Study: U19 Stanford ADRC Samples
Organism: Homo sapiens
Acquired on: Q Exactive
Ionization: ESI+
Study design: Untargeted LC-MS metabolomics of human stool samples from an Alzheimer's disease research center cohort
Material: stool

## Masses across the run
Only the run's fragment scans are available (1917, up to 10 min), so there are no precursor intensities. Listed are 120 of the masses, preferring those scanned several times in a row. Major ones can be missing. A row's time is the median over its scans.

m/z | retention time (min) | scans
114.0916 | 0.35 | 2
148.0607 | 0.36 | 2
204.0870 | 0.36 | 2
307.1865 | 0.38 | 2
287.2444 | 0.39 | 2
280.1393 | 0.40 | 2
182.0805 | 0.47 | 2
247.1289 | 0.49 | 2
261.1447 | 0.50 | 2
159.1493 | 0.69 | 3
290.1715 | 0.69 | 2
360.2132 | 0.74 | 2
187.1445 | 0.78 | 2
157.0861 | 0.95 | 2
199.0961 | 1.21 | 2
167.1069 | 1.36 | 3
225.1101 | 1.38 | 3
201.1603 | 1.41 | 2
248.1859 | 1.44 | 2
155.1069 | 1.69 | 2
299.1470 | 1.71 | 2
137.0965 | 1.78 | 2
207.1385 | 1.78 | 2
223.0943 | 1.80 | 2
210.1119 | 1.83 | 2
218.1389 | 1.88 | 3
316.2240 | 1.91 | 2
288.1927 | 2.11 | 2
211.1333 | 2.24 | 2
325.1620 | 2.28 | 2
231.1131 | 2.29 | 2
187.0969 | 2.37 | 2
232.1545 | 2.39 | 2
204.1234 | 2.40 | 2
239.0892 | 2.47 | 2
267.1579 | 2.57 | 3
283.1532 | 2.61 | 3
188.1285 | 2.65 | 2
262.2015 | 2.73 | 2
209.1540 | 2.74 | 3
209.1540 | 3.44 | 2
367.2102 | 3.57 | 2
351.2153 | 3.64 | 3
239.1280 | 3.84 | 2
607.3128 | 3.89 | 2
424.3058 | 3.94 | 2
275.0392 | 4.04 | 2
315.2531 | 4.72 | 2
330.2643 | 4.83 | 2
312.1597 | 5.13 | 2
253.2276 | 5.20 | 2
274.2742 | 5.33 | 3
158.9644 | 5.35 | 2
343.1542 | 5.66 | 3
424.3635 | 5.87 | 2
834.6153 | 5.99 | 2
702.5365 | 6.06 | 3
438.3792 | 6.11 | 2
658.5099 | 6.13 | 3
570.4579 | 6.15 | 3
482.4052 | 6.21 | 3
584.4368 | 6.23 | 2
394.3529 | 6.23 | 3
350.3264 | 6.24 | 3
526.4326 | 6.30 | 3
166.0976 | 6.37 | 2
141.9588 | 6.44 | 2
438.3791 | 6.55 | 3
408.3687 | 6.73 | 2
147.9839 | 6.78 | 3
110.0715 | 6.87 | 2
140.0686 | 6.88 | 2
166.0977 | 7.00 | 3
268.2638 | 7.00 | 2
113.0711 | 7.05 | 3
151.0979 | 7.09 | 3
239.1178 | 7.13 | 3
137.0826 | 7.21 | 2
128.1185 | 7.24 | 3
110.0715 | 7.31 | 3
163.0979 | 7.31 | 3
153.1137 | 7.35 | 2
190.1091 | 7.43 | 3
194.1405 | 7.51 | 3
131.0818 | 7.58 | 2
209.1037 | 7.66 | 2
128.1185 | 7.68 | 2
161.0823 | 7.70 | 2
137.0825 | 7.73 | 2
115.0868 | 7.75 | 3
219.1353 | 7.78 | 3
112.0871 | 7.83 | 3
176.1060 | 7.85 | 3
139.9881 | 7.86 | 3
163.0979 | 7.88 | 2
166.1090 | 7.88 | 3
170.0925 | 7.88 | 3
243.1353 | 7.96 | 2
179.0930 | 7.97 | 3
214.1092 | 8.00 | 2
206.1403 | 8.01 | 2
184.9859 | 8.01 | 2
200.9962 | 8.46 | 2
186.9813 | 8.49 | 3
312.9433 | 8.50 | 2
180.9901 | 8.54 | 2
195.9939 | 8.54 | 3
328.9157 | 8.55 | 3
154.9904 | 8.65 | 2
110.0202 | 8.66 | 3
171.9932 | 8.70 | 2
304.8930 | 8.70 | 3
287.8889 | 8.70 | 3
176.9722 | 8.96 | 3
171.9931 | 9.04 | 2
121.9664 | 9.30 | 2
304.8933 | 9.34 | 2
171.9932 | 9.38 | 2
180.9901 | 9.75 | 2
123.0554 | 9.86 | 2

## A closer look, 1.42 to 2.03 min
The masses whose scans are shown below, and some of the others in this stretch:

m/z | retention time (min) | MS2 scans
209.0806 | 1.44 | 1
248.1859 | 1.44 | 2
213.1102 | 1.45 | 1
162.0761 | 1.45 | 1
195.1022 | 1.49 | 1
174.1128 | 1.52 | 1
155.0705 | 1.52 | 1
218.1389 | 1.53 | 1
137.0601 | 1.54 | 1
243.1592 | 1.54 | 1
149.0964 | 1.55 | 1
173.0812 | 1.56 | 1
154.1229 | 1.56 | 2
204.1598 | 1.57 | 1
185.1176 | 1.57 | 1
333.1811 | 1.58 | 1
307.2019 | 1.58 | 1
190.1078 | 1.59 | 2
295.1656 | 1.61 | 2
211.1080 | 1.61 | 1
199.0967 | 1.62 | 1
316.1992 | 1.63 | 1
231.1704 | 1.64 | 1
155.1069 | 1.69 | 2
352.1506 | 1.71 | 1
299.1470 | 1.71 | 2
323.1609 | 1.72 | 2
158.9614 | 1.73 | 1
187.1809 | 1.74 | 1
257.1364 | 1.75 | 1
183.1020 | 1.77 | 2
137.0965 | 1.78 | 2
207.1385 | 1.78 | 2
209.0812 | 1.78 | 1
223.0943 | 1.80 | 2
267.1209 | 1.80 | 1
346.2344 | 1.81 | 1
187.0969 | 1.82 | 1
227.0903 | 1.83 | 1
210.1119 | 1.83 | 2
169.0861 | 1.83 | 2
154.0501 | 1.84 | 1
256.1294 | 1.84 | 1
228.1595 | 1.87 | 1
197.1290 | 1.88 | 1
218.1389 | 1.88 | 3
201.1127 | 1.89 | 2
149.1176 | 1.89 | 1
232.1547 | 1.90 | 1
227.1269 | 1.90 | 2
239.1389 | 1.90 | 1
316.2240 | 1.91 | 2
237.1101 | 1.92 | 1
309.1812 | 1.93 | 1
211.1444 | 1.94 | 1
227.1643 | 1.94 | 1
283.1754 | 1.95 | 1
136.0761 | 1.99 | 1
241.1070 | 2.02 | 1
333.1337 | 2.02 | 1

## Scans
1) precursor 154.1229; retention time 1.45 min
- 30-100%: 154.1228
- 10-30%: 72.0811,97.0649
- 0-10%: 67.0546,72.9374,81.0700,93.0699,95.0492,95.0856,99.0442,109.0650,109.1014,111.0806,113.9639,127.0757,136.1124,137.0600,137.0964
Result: Composition C9H16NO+; not identified further.
Annotated peaks: 67.0546 = C5H7+ (loss of C4H9NO) | 72.0811 = C4H10N+ (loss of C5H6O) | 81.0700 = C6H9+ (loss of C3H7NO) | 93.0699 = C7H9+ (loss of C2H7NO) | 95.0492 = C6H7O+ (loss of C3H9N) | 95.0856 = C7H11+ (loss of C2H5NO) | 97.0649 = C6H9O+ (loss of C3H7N) | 109.0650 = C7H9O+ (loss of C2H7N) | 109.1014 = C8H13+ (loss of CH3NO) | 111.0806 = C7H11O+ (loss of C2H5N) | 136.1124 = C9H14N+ (loss of H2O) | 137.0964 = C9H13O+ (loss of NH3) | 154.1228 = C9H16NO+ precursor

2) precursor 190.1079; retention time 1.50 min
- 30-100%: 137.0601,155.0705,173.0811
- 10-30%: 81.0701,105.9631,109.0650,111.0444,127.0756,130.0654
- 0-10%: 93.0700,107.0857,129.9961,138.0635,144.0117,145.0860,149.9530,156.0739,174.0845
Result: Composition C8H16NO4+; not identified further.
Annotated peaks: 81.0701 = C6H9+ (loss of C2H7NO4) | 93.0700 = C7H9+ | 109.0650 = C7H9O+ | 111.0444 = C6H7O2+ | 127.0756 = C7H11O2+ (loss of CH5NO2) | 137.0601 = C8H9O2+ (loss of 2 H2O + NH3) | 145.0860 = C7H13O3+ (loss of CH3NO) | 155.0705 = C8H11O3+ (loss of H2O + NH3) | 173.0811 = C8H13O4+ (loss of NH3)

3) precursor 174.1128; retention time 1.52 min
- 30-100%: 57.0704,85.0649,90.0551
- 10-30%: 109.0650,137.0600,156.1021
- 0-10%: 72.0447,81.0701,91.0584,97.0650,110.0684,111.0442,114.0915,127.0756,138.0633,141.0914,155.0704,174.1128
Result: Composition C8H16NO3+; not identified further. Likely class: Carboxylic acids and derivatives.
Annotated peaks: 57.0704 = C4H9+ (loss of C4H7NO3) | 72.0447 = C3H6NO+ (loss of C5H10O2) | 81.0701 = C6H9+ (loss of C2H7NO3) | 85.0649 = C5H9O+ (loss of C3H7NO2) | 90.0551 = C3H8NO2+ (loss of C5H8O) | 109.0650 = C7H9O+ | 111.0442 = C6H7O2+ | 114.0915 = C6H12NO+ (loss of C2H4O2) | 127.0756 = C7H11O2+ (loss of CH5NO) | 156.1021 = C8H14NO2+ (loss of H2O) | 174.1128 = C8H16NO3+ precursor

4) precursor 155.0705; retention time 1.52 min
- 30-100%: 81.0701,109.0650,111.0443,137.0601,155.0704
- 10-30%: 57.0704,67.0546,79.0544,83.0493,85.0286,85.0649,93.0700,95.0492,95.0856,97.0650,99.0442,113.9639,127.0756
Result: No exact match. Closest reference: 2-(hydroxymethyl)benzoic acid, O=C(O)c1ccccc1CO ([M+H]+ 153.0546), shifted by +2.0157 (+H2). Likely C8H10O3, observed as [M+H]+. Treat the relationship as a lead only.
Annotated peaks: 57.0704 = C4H9+ (loss of C4H2O3) | 67.0546 = C5H7+ (loss of C3H4O3) | 79.0544 = C6H7+ (loss of C2H4O3) | 81.0701 = C6H9+ (loss of C2H2O3) | 83.0493 = C5H7O+ (loss of C3H4O2) | 85.0286 = C4H5O2+ (loss of C4H6O) | 85.0649 = C5H9O+ (loss of C3H2O2) | 93.0700 = C7H9+ (loss of CH2O3) | 95.0492 = C6H7O+ (loss of C2H4O2) | 97.0650 = C6H9O+ (loss of C2H2O2) | 99.0442 = C5H7O2+ (loss of C3H4O) | 109.0650 = C7H9O+ (loss of CH2O2) | 111.0443 = C6H7O2+ (loss of C2H4O) | 127.0756 = C7H11O2+ (loss of CO) | 137.0601 = C8H9O2+ (loss of H2O) | 155.0704 = C8H11O3+ precursor

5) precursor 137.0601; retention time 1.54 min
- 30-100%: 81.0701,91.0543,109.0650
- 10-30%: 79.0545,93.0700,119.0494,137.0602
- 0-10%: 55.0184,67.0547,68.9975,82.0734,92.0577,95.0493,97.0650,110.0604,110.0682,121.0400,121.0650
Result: Comes out with scan 4, and the two masses fit one molecule, C8H10O3, as [M+H]+ there and [M+H-H2O]+ here. The ion is then C8H9O2+.
Annotated peaks: 55.0184 = C3H3O+ (loss of C5H6O) | 67.0547 = C5H7+ (loss of C3H2O2) | 68.9975 = C3HO2+ (loss of C5H8) | 79.0545 = C6H7+ (loss of C2H2O2) | 81.0701 = C6H9+ (loss of C2O2) | 91.0543 = C7H7+ (loss of CH2O2) | 93.0700 = C7H9+ (loss of CO2) | 95.0493 = C6H7O+ (loss of C2H2O) | 109.0650 = C7H9O+ (loss of CO) | 119.0494 = C8H7O+ (loss of H2O) | 137.0602 = C8H9O2+ precursor

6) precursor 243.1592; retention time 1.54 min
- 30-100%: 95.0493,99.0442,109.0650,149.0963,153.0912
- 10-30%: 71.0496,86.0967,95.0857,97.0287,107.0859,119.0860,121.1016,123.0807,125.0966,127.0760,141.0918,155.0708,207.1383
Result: Level 4: C13H22O4 | [M+H]+.
Annotated peaks: 71.0496 = C4H7O+ (loss of C9H16O3) | 95.0493 = C6H7O+ (loss of C7H16O3) | 95.0857 = C7H11+ (loss of C6H12O4) | 97.0287 = C5H5O2+ (loss of C8H18O2) | 99.0442 = C5H7O2+ (loss of C8H16O2) | 107.0859 = C8H11+ (loss of C5H12O4) | 109.0650 = C7H9O+ (loss of C6H14O3) | 119.0860 = C9H11+ | 121.1016 = C9H13+ (loss of C4H10O4) | 123.0807 = C8H11O+ (loss of C5H12O3) | 125.0966 = C8H13O+ (loss of C5H10O3) | 127.0760 = C7H11O2+ (loss of C6H12O2) | 141.0918 = C8H13O2+ (loss of C5H10O2) | 149.0963 = C10H13O+ | 153.0912 = C9H13O2+ (loss of C4H10O2) | 155.0708 = C8H11O3+ (loss of C5H12O) | 207.1383 = C13H19O2+ (loss of 2 H2O)

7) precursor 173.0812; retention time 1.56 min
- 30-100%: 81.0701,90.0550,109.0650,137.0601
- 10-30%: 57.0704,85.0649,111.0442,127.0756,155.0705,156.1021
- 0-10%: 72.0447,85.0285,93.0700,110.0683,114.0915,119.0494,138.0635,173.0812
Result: Composition C8H13O4+; not identified further.
Annotated peaks: 57.0704 = C4H9+ (loss of C4H4O4) | 81.0701 = C6H9+ (loss of C2H4O4) | 85.0649 = C5H9O+ (loss of C3H4O3) | 93.0700 = C7H9+ (loss of CH4O4) | 109.0650 = C7H9O+ (loss of CH2O2 + H2O) | 111.0442 = C6H7O2+ (loss of C2H6O2) | 127.0756 = C7H11O2+ (loss of CH2O2) | 137.0601 = C8H9O2+ (loss of 2 H2O) | 155.0705 = C8H11O3+ (loss of H2O) | 173.0812 = C8H13O4+ precursor

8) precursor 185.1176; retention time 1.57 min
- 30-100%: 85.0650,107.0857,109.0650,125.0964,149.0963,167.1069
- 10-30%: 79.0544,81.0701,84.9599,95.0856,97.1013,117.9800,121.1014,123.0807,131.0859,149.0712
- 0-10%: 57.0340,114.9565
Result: Composition C10H17O3+; not identified further.
Annotated peaks: 57.0340 = C3H5O+ (loss of C7H12O2) | 79.0544 = C6H7+ (loss of C4H10O3) | 81.0701 = C6H9+ (loss of C4H8O3) | 85.0650 = C5H9O+ (loss of C5H8O2) | 95.0856 = C7H11+ (loss of C3H6O3) | 97.1013 = C7H13+ (loss of C3H4O3) | 107.0857 = C8H11+ (loss of C2H6O3) | 109.0650 = C7H9O+ (loss of C3H8O2) | 121.1014 = C9H13+ (loss of CH2O2 + H2O) | 123.0807 = C8H11O+ (loss of C2H6O2) | 125.0964 = C8H13O+ (loss of C2H4O2) | 131.0859 = C10H11+ (loss of 3 H2O) | 149.0963 = C10H13O+ (loss of 2 H2O) | 167.1069 = C10H15O2+ (loss of H2O)

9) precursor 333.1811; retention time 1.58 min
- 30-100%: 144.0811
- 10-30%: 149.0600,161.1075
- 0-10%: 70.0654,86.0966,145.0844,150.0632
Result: Tentative composition C18H25N2O4+.
Annotated peaks: 86.0966 = C5H12N+ | 144.0811 = C10H10N+ (loss of C8H15NO4) | 149.0600 = C9H9O2+ (loss of C9H16N2O2) | 161.1075 = C10H13N2+ (loss of C8H12O4)

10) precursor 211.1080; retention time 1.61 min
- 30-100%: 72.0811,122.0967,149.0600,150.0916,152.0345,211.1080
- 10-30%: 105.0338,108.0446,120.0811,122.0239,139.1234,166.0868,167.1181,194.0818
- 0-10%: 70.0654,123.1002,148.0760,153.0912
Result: C10H15N2O3+; most likely C10H14N2O3 as [M+H]+. No structure assigned.
Annotated peaks: 70.0654 = C4H8N+ (loss of C6H7NO3) | 72.0811 = C4H10N+ (loss of C6H5NO3) | 105.0338 = C7H5O+ (loss of C3H10N2O2) | 108.0446 = C6H6NO+ (loss of C4H9NO2) | 120.0811 = C8H10N+ (loss of C2H5NO3) | 122.0239 = C6H4NO2+ (loss of C4H11NO) | 122.0967 = C8H12N+ (loss of C2H3NO3) | 139.1234 = C8H15N2+ (loss of C2O3) | 148.0760 = C9H10NO+ (loss of CH5NO2) | 149.0600 = C9H9O2+ (loss of CH6N2O) | 150.0916 = C9H12NO+ (loss of CH3NO2) | 152.0345 = C7H6NO3+ (loss of C3H9N) | 153.0912 = C9H13O2+ (loss of CH2N2O) | 166.0868 = C9H12NO2+ (loss of CH3NO) | 167.1181 = C9H15N2O+ (loss of CO2) | 194.0818 = C10H12NO3+ (loss of NH3) | 211.1080 = C10H15N2O3+ precursor
Possible structures for C10H14N2O3 [M+H]+ (probability): NCCCCn1c(C=O)ccc1C(=O)O (in silico): 12% | other: 88%

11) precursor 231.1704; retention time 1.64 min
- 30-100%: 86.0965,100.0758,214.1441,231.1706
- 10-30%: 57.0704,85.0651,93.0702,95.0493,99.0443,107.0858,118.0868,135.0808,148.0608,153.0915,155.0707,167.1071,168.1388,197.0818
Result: C11H23N2O3+; most likely C11H22N2O3 as [M+H]+. No structure assigned.
Annotated peaks: 57.0704 = C4H9+ (loss of C7H14N2O3) | 85.0651 = C5H9O+ (loss of C6H14N2O2) | 86.0965 = C5H12N+ (loss of C6H11NO3) | 93.0702 = C7H9+ | 95.0493 = C6H7O+ | 99.0443 = C5H7O2+ (loss of C6H16N2O) | 100.0758 = C5H10NO+ (loss of C6H13NO2) | 107.0858 = C8H11+ | 118.0868 = C5H12NO2+ (loss of C6H11NO) | 135.0808 = C9H11O+ | 153.0915 = C9H13O2+ | 167.1071 = C10H15O2+ | 168.1388 = C10H18NO+ (loss of CH5NO2) | 214.1441 = C11H20NO3+ (loss of NH3) | 231.1706 = C11H23N2O3+ precursor
Possible structures for C11H22N2O3 [M+H]+ (probability): 2-(5-aminopentanoylamino)-4-methylpentanoic acid, CC(C)CC(NC(=O)CCCCN)C(=O)O: 28% | other: 72%

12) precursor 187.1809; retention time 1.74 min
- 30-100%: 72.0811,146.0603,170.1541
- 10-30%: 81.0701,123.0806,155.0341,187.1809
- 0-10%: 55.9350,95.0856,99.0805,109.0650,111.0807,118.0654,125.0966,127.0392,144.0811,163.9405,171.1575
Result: C10H23N2O+; most likely C10H22N2O as [M+H]+. No structure assigned.
Annotated peaks: 72.0811 = C4H10N+ (loss of C6H13NO) | 81.0701 = C6H9+ | 95.0856 = C7H11+ | 99.0805 = C6H11O+ (loss of C4H12N2) | 170.1541 = C10H20NO+ (loss of NH3) | 187.1809 = C10H23N2O+ precursor

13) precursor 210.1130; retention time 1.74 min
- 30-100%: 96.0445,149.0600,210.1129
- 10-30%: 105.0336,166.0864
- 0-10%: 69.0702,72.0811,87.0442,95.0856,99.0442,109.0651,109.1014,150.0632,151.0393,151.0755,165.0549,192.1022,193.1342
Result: Composition C11H16NO3+; not identified further.
Annotated peaks: 69.0702 = C5H9+ (loss of C6H7NO3) | 72.0811 = C4H10N+ (loss of C7H6O3) | 87.0442 = C4H7O2+ (loss of C7H9NO) | 95.0856 = C7H11+ (loss of C4H5NO3) | 96.0445 = C5H6NO+ (loss of C6H10O2) | 99.0442 = C5H7O2+ (loss of C6H9NO) | 105.0336 = C7H5O+ (loss of C4H11NO2) | 109.0651 = C7H9O+ (loss of C4H7NO2) | 109.1014 = C8H13+ (loss of C3H3NO3) | 149.0600 = C9H9O2+ (loss of C2H7NO) | 151.0393 = C8H7O3+ (loss of C3H9N) | 151.0755 = C9H11O2+ (loss of C2H5NO) | 165.0549 = C9H9O3+ (loss of C2H7N) | 166.0864 = C9H12NO2+ (loss of C2H4O) | 192.1022 = C11H14NO2+ (loss of H2O) | 210.1129 = C11H16NO3+ precursor

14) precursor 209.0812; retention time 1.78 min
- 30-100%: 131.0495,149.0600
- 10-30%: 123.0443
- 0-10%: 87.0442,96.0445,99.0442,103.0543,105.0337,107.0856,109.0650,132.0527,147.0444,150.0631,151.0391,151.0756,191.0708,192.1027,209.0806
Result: Composition C11H13O4+; not identified further.
Annotated peaks: 87.0442 = C4H7O2+ (loss of C7H6O2) | 103.0543 = C8H7+ (loss of C3H6O4) | 109.0650 = C7H9O+ (loss of C4H4O3) | 123.0443 = C7H7O2+ (loss of C4H6O2) | 131.0495 = C9H7O+ (loss of C2H6O3) | 147.0444 = C9H7O2+ (loss of C2H6O2) | 149.0600 = C9H9O2+ (loss of C2H4O2) | 151.0756 = C9H11O2+ (loss of C2H2O2) | 191.0708 = C11H11O3+ (loss of H2O) | 209.0806 = C11H13O4+ precursor

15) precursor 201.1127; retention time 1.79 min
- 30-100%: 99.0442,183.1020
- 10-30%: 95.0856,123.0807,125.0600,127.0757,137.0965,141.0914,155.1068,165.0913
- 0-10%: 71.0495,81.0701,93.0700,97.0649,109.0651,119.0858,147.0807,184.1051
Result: Composition C10H17O4+; not identified further.
Annotated peaks: 71.0495 = C4H7O+ (loss of C6H10O3) | 81.0701 = C6H9+ (loss of C4H8O4) | 93.0700 = C7H9+ (loss of C3H8O4) | 95.0856 = C7H11+ (loss of C3H6O4) | 97.0649 = C6H9O+ (loss of C4H8O3) | 99.0442 = C5H7O2+ (loss of C5H10O2) | 109.0651 = C7H9O+ (loss of C3H8O3) | 119.0858 = C9H11+ | 123.0807 = C8H11O+ (loss of C2H6O3) | 125.0600 = C7H9O2+ (loss of C3H8O2) | 127.0757 = C7H11O2+ (loss of C3H6O2) | 137.0965 = C9H13O+ (loss of CH2O2 + H2O) | 141.0914 = C8H13O2+ (loss of C2H4O2) | 147.0807 = C10H11O+ (loss of 3 H2O) | 155.1068 = C9H15O2+ (loss of CH2O2) | 165.0913 = C10H13O2+ (loss of 2 H2O) | 183.1020 = C10H15O3+ (loss of H2O)

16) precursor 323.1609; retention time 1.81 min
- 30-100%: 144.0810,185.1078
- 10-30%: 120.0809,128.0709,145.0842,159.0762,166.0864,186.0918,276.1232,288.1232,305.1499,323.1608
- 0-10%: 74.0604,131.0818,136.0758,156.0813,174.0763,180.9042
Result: C16H23N2O5+; most likely C16H22N2O5 as [M+H]+. No structure assigned.
Annotated peaks: 74.0604 = C3H8NO+ | 120.0809 = C8H10N+ | 128.0709 = C6H10NO2+ (loss of C10H13NO3) | 131.0818 = C5H11N2O2+ (loss of C11H12O3) | 136.0758 = C8H10NO+ (loss of C8H13NO4) | 144.0810 = C10H10N+ (loss of C6H13NO5) | 156.0813 = C11H10N+ (loss of C5H13NO5) | 159.0762 = C6H11N2O3+ (loss of C10H12O2) | 166.0864 = C9H12NO2+ (loss of C7H11NO3) | 174.0763 = C7H12NO4+ (loss of C9H11NO) | 185.1078 = C12H13N2+ (loss of C4H10O5) | 186.0918 = C12H12NO+ (loss of C4H11NO4) | 276.1232 = C15H18NO4+ (loss of CH5NO) | 288.1232 = C16H18NO4+ (loss of H2O + NH3) | 305.1499 = C16H21N2O4+ (loss of H2O) | 323.1608 = C16H23N2O5+ precursor

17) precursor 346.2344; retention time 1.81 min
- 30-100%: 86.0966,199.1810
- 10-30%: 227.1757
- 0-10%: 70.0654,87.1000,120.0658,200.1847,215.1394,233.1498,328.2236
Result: C16H32N3O5+; most likely C16H31N3O5 as [M+H]+. No structure assigned. Likely class: Polypeptides.
Annotated peaks: 86.0966 = C5H12N+ | 199.1810 = C11H23N2O+ (loss of C5H9NO4) | 215.1394 = C10H19N2O3+ (loss of C6H13NO2) | 227.1757 = C12H23N2O2+ (loss of C4H9NO3) | 233.1498 = C10H21N2O4+ (loss of C6H11NO) | 328.2236 = C16H30N3O4+ (loss of H2O)

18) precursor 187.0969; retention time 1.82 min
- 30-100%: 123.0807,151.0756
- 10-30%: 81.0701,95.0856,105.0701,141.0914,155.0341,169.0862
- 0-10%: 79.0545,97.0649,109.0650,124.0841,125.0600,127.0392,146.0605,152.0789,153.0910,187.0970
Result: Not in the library, but it fragments like Azelaic acid (O=C(O)CCCCCCCC(=O)O) offset by -2.0157 = -H2. That gives C9H14O4 ([M+H]+). The link is tentative.
Annotated peaks: 79.0545 = C6H7+ (loss of C3H8O4) | 81.0701 = C6H9+ (loss of C3H6O4) | 95.0856 = C7H11+ (loss of C2H4O4) | 105.0701 = C8H9+ | 109.0650 = C7H9O+ (loss of C2H6O3) | 123.0807 = C8H11O+ (loss of CH2O2 + H2O) | 141.0914 = C8H13O2+ (loss of CH2O2) | 151.0756 = C9H11O2+ (loss of 2 H2O) | 169.0862 = C9H13O3+ (loss of H2O) | 187.0970 = C9H15O4+ precursor

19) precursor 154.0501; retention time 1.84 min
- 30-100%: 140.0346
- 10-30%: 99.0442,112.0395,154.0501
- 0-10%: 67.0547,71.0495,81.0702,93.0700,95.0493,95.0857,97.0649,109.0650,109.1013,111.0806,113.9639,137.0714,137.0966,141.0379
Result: C7H8NO3+; most likely C7H7NO3 as [M+H]+. No structure assigned.
Annotated peaks: 71.0495 = C4H7O+ (loss of C3HNO2) | 95.0493 = C6H7O+ (loss of CHNO2) | 99.0442 = C5H7O2+ (loss of C2HNO) | 112.0395 = C5H6NO2+ (loss of C2H2O) | 140.0346 = C6H6NO3+ (loss of CH2) | 154.0501 = C7H8NO3+ precursor

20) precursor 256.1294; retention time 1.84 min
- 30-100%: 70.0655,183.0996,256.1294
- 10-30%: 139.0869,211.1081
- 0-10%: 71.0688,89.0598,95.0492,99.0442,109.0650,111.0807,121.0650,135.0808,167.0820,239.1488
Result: Composition C11H18N3O4+; not identified further.
Annotated peaks: 70.0655 = C4H8N+ (loss of C7H10N2O4) | 139.0869 = C7H11N2O+ (loss of C4H7NO3) | 183.0996 = C8H13N3O2+• | 211.1081 = C10H15N2O3+ (loss of CH3NO) | 256.1294 = C11H18N3O4+ precursor

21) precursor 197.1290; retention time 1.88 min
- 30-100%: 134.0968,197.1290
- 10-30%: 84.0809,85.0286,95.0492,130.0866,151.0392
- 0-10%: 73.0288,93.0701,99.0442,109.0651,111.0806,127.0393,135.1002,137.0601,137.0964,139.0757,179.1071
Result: C10H17N2O2+; most likely C10H16N2O2 as [M+H]+. No structure assigned. Likely class: Carboxylic acids and derivatives.
Annotated peaks: 73.0288 = C3H5O2+ (loss of C7H12N2) | 84.0809 = C5H10N+ (loss of C5H7NO2) | 85.0286 = C4H5O2+ (loss of C6H12N2) | 93.0701 = C7H9+ (loss of C3H8N2O2) | 95.0492 = C6H7O+ (loss of C4H10N2O) | 99.0442 = C5H7O2+ (loss of C5H10N2) | 109.0651 = C7H9O+ (loss of C3H8N2O) | 111.0806 = C7H11O+ (loss of C3H6N2O) | 130.0866 = C6H12NO2+ (loss of C4H5N) | 134.0968 = C9H12N+ (loss of CH5NO2) | 137.0601 = C8H9O2+ (loss of C2H8N2) | 137.0964 = C9H13O+ (loss of CH4N2O) | 139.0757 = C8H11O2+ (loss of C2H6N2) | 197.1290 = C10H17N2O2+ precursor
Possible structures for C10H16N2O2 [M+H]+ (probability): alpha-Amino-1H-pyrrole-1-hexanoic acid, NC(CCCCn1cccc1)C(=O)O: 43% | Amyclenomycin, NC1C=CC(CCC(N)C(=O)O)C=C1: 4% | other: 53%

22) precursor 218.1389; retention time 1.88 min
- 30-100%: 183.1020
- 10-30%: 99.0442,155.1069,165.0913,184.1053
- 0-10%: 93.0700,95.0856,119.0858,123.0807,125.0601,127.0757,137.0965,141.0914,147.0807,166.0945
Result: C10H20NO4+; most likely C10H16O4 as [M+NH4]+. No structure assigned.
Annotated peaks: 99.0442 = C5H7O2+ (loss of C5H13NO2) | 123.0807 = C8H11O+ | 125.0601 = C7H9O2+ | 127.0757 = C7H11O2+ (loss of C3H9NO2) | 137.0965 = C9H13O+ | 141.0914 = C8H13O2+ (loss of C2H7NO2) | 155.1069 = C9H15O2+ (loss of CH5NO2) | 165.0913 = C10H13O2+ (loss of 2 H2O + NH3) | 183.1020 = C10H15O3+ (loss of H2O + NH3)
Possible structures for C10H16O4 [M+NH4]+ (probability): 6,9-dioxo-decanoic acid, CC(=O)CCC(=O)CCCCC(=O)O: 18% | other: 82%

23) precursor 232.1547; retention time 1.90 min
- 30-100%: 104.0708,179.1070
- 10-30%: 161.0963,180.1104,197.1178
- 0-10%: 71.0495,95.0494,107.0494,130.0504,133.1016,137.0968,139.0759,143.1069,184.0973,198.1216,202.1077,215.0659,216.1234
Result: Composition C11H22NO4+; not identified further.
Annotated peaks: 71.0495 = C4H7O+ (loss of C7H15NO3) | 107.0494 = C7H7O+ | 133.1016 = C10H13+ | 143.1069 = C8H15O2+ (loss of C3H7NO2) | 161.0963 = C11H13O+ | 179.1070 = C11H15O2+ (loss of 2 H2O + NH3) | 197.1178 = C11H17O3+ (loss of H2O + NH3) | 216.1234 = C10H18NO4+ (loss of CH4)

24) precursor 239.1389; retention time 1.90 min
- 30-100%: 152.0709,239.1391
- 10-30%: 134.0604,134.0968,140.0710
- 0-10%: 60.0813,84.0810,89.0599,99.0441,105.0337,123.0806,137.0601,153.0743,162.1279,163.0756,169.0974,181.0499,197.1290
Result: C12H19N2O3+; most likely C12H18N2O3 as [M+H]+. No structure assigned. Likely class: Pyridines and derivatives.
Annotated peaks: 84.0810 = C5H10N+ (loss of C7H9NO3) | 99.0441 = C5H7O2+ (loss of C7H12N2O) | 105.0337 = C7H5O+ (loss of C5H14N2O2) | 134.0604 = C8H8NO+ (loss of C4H11NO2) | 134.0968 = C9H12N+ (loss of C3H7NO3) | 137.0601 = C8H9O2+ (loss of C4H10N2O) | 140.0710 = C7H10NO2+ (loss of C5H9NO) | 152.0709 = C8H10NO2+ (loss of C4H9NO) | 163.0756 = C10H11O2+ (loss of C2H8N2O) | 169.0974 = C8H13N2O2+ (loss of C4H6O) | 197.1290 = C10H17N2O2+ (loss of C2H2O) | 239.1391 = C12H19N2O3+ precursor
Possible structures for C12H18N2O3 [M+H]+ (probability): CCCC(=O)NCc1c(CO)cnc(C)c1O (in silico): 7% | Cc1ncc(CO)c(CNC(=O)C(C)C)c1O: 5% | other: 88%

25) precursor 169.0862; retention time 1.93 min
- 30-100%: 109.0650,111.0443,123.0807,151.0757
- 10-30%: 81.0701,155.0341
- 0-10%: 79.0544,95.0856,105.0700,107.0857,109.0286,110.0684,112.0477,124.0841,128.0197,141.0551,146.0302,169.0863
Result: Appears at about the same time as scan 18, and the two masses fit one molecule, C9H14O4, as [M+H]+ there and [M+H-H2O]+ here. So this ion is probably C9H13O3+.
Annotated peaks: 79.0544 = C6H7+ (loss of C3H6O3) | 81.0701 = C6H9+ (loss of C3H4O3) | 95.0856 = C7H11+ (loss of C2H2O3) | 107.0857 = C8H11+ (loss of CH2O3) | 109.0286 = C6H5O2+ (loss of C3H8O) | 109.0650 = C7H9O+ (loss of C2H4O2) | 111.0443 = C6H7O2+ (loss of C3H6O) | 123.0807 = C8H11O+ (loss of CH2O2) | 141.0551 = C7H9O3+ (loss of C2H4) | 151.0757 = C9H11O2+ (loss of H2O) | 169.0863 = C9H13O3+ precursor
Possible structures for C9H12O3 [M+H]+ (probability): 3-methyl-2-(3-oxobutyl)-2H-furan-5-one, CC(=O)CCC1OC(=O)C=C1C: 18% | Epoxyoxophorone, CC1(C)CC(=O)C2OC2(C)C1=O: 4% | 2-(3-oxobutyl)cyclopentane-1,3-dione, CC(=O)CCC1C(=O)CCC1=O: 3% | CC(=O)CCC1=C(C)COC1=O (in silico): 3% | other: 72%

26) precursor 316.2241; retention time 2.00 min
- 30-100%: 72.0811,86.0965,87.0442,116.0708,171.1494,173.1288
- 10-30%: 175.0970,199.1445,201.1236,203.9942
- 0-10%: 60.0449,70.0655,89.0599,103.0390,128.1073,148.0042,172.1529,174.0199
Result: C15H30N3O4+; most likely C15H29N3O4 as [M+H]+. No structure assigned.
Annotated peaks: 60.0449 = C2H6NO+ | 70.0655 = C4H8N+ | 72.0811 = C4H10N+ | 86.0965 = C5H12N+ | 87.0442 = C4H7O2+ | 103.0390 = C4H7O3+ | 116.0708 = C5H10NO2+ | 128.1073 = C7H14NO+ (loss of C8H16N2O3) | 171.1494 = C9H19N2O+ (loss of C6H11NO3) | 173.1288 = C8H17N2O2+ (loss of C7H13NO2) | 175.0970 = C8H15O4+ (loss of C7H15N3) | 199.1445 = C10H19N2O2+ (loss of C5H11NO2) | 201.1236 = C9H17N2O3+ (loss of C6H13NO)
Possible structures for C15H29N3O4 [M+H]+ (probability): CC(C)C(N)C(=O)NC(C(=O)NC(C(=O)O)C(C)C)C(C)C: 10% | other: 90%

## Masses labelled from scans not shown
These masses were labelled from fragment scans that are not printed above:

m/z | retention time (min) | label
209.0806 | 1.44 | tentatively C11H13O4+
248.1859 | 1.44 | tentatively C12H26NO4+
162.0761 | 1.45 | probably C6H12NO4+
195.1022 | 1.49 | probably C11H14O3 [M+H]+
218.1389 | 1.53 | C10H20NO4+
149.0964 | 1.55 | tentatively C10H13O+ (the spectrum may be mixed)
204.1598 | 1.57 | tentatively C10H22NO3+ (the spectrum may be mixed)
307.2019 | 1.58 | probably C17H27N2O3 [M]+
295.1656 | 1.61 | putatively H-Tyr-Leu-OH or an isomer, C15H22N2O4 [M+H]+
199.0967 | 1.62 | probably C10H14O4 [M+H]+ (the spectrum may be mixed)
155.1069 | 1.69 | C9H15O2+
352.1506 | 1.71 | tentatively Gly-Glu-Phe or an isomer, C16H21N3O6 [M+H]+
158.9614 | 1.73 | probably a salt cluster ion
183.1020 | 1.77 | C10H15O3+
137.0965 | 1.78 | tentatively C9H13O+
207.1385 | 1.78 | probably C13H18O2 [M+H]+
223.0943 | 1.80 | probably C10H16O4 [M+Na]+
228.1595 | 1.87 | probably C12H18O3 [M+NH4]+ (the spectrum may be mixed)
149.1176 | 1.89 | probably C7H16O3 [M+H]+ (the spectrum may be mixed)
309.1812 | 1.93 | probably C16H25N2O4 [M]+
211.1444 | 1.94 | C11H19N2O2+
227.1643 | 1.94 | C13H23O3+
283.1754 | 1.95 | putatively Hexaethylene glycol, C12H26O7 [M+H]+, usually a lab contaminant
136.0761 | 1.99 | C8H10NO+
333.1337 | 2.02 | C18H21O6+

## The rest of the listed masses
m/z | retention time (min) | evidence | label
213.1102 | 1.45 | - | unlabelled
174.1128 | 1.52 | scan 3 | C8H16NO3+
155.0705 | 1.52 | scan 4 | probably C8H10O3 [M+H]+
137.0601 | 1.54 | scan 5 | probably C8H8O2 [M+H]+
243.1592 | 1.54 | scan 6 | probably C13H22O4 [M+H]+
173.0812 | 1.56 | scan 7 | C8H13O4+
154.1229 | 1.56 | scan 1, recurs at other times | C9H16NO+ (perhaps background, or a peak's tail)
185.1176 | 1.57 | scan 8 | C10H17O3+
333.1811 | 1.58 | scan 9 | tentatively C18H25N2O4+
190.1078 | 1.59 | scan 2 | C8H16NO4+
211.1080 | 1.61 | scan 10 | probably C10H14N2O3 [M+H]+
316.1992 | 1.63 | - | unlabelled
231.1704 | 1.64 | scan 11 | probably C11H22N2O3 [M+H]+
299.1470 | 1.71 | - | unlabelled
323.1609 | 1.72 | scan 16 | probably C16H22N2O5 [M+H]+
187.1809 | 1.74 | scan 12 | probably C10H22N2O [M+H]+
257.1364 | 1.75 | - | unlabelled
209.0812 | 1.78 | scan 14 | C11H13O4+
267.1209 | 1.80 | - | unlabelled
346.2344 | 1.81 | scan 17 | probably C16H31N3O5 [M+H]+
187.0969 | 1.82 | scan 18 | probably C9H14O4 [M+H]+
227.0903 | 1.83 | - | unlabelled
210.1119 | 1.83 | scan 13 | C11H16NO3+
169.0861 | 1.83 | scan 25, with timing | probably [M+H-H2O]+ of the molecule that gives 187.0969 (C9H14O4)
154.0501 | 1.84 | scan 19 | probably C7H7NO3 [M+H]+
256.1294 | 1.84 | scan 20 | C11H18N3O4+
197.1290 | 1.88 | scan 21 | probably C10H16N2O2 [M+H]+
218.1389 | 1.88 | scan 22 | probably C10H16O4 [M+NH4]+
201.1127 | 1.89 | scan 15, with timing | probably [M+H]+ of the molecule that gives 218.1389 (C10H16O4)
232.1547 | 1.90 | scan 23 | C11H22NO4+
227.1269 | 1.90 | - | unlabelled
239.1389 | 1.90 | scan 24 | probably C12H18N2O3 [M+H]+
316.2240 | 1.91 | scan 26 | probably C15H29N3O4 [M+H]+
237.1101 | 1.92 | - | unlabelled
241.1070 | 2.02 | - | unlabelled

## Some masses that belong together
- At 1.82 min, 2 masses probably come from one molecule, C9H14O4: 187.0969 [M+H]+ and 169.0861 [M+H-H2O]+.
- At 1.88 min, 2 masses probably come from one molecule, C10H16O4: 218.1389 [M+NH4]+ and 201.1127 [M+H]+.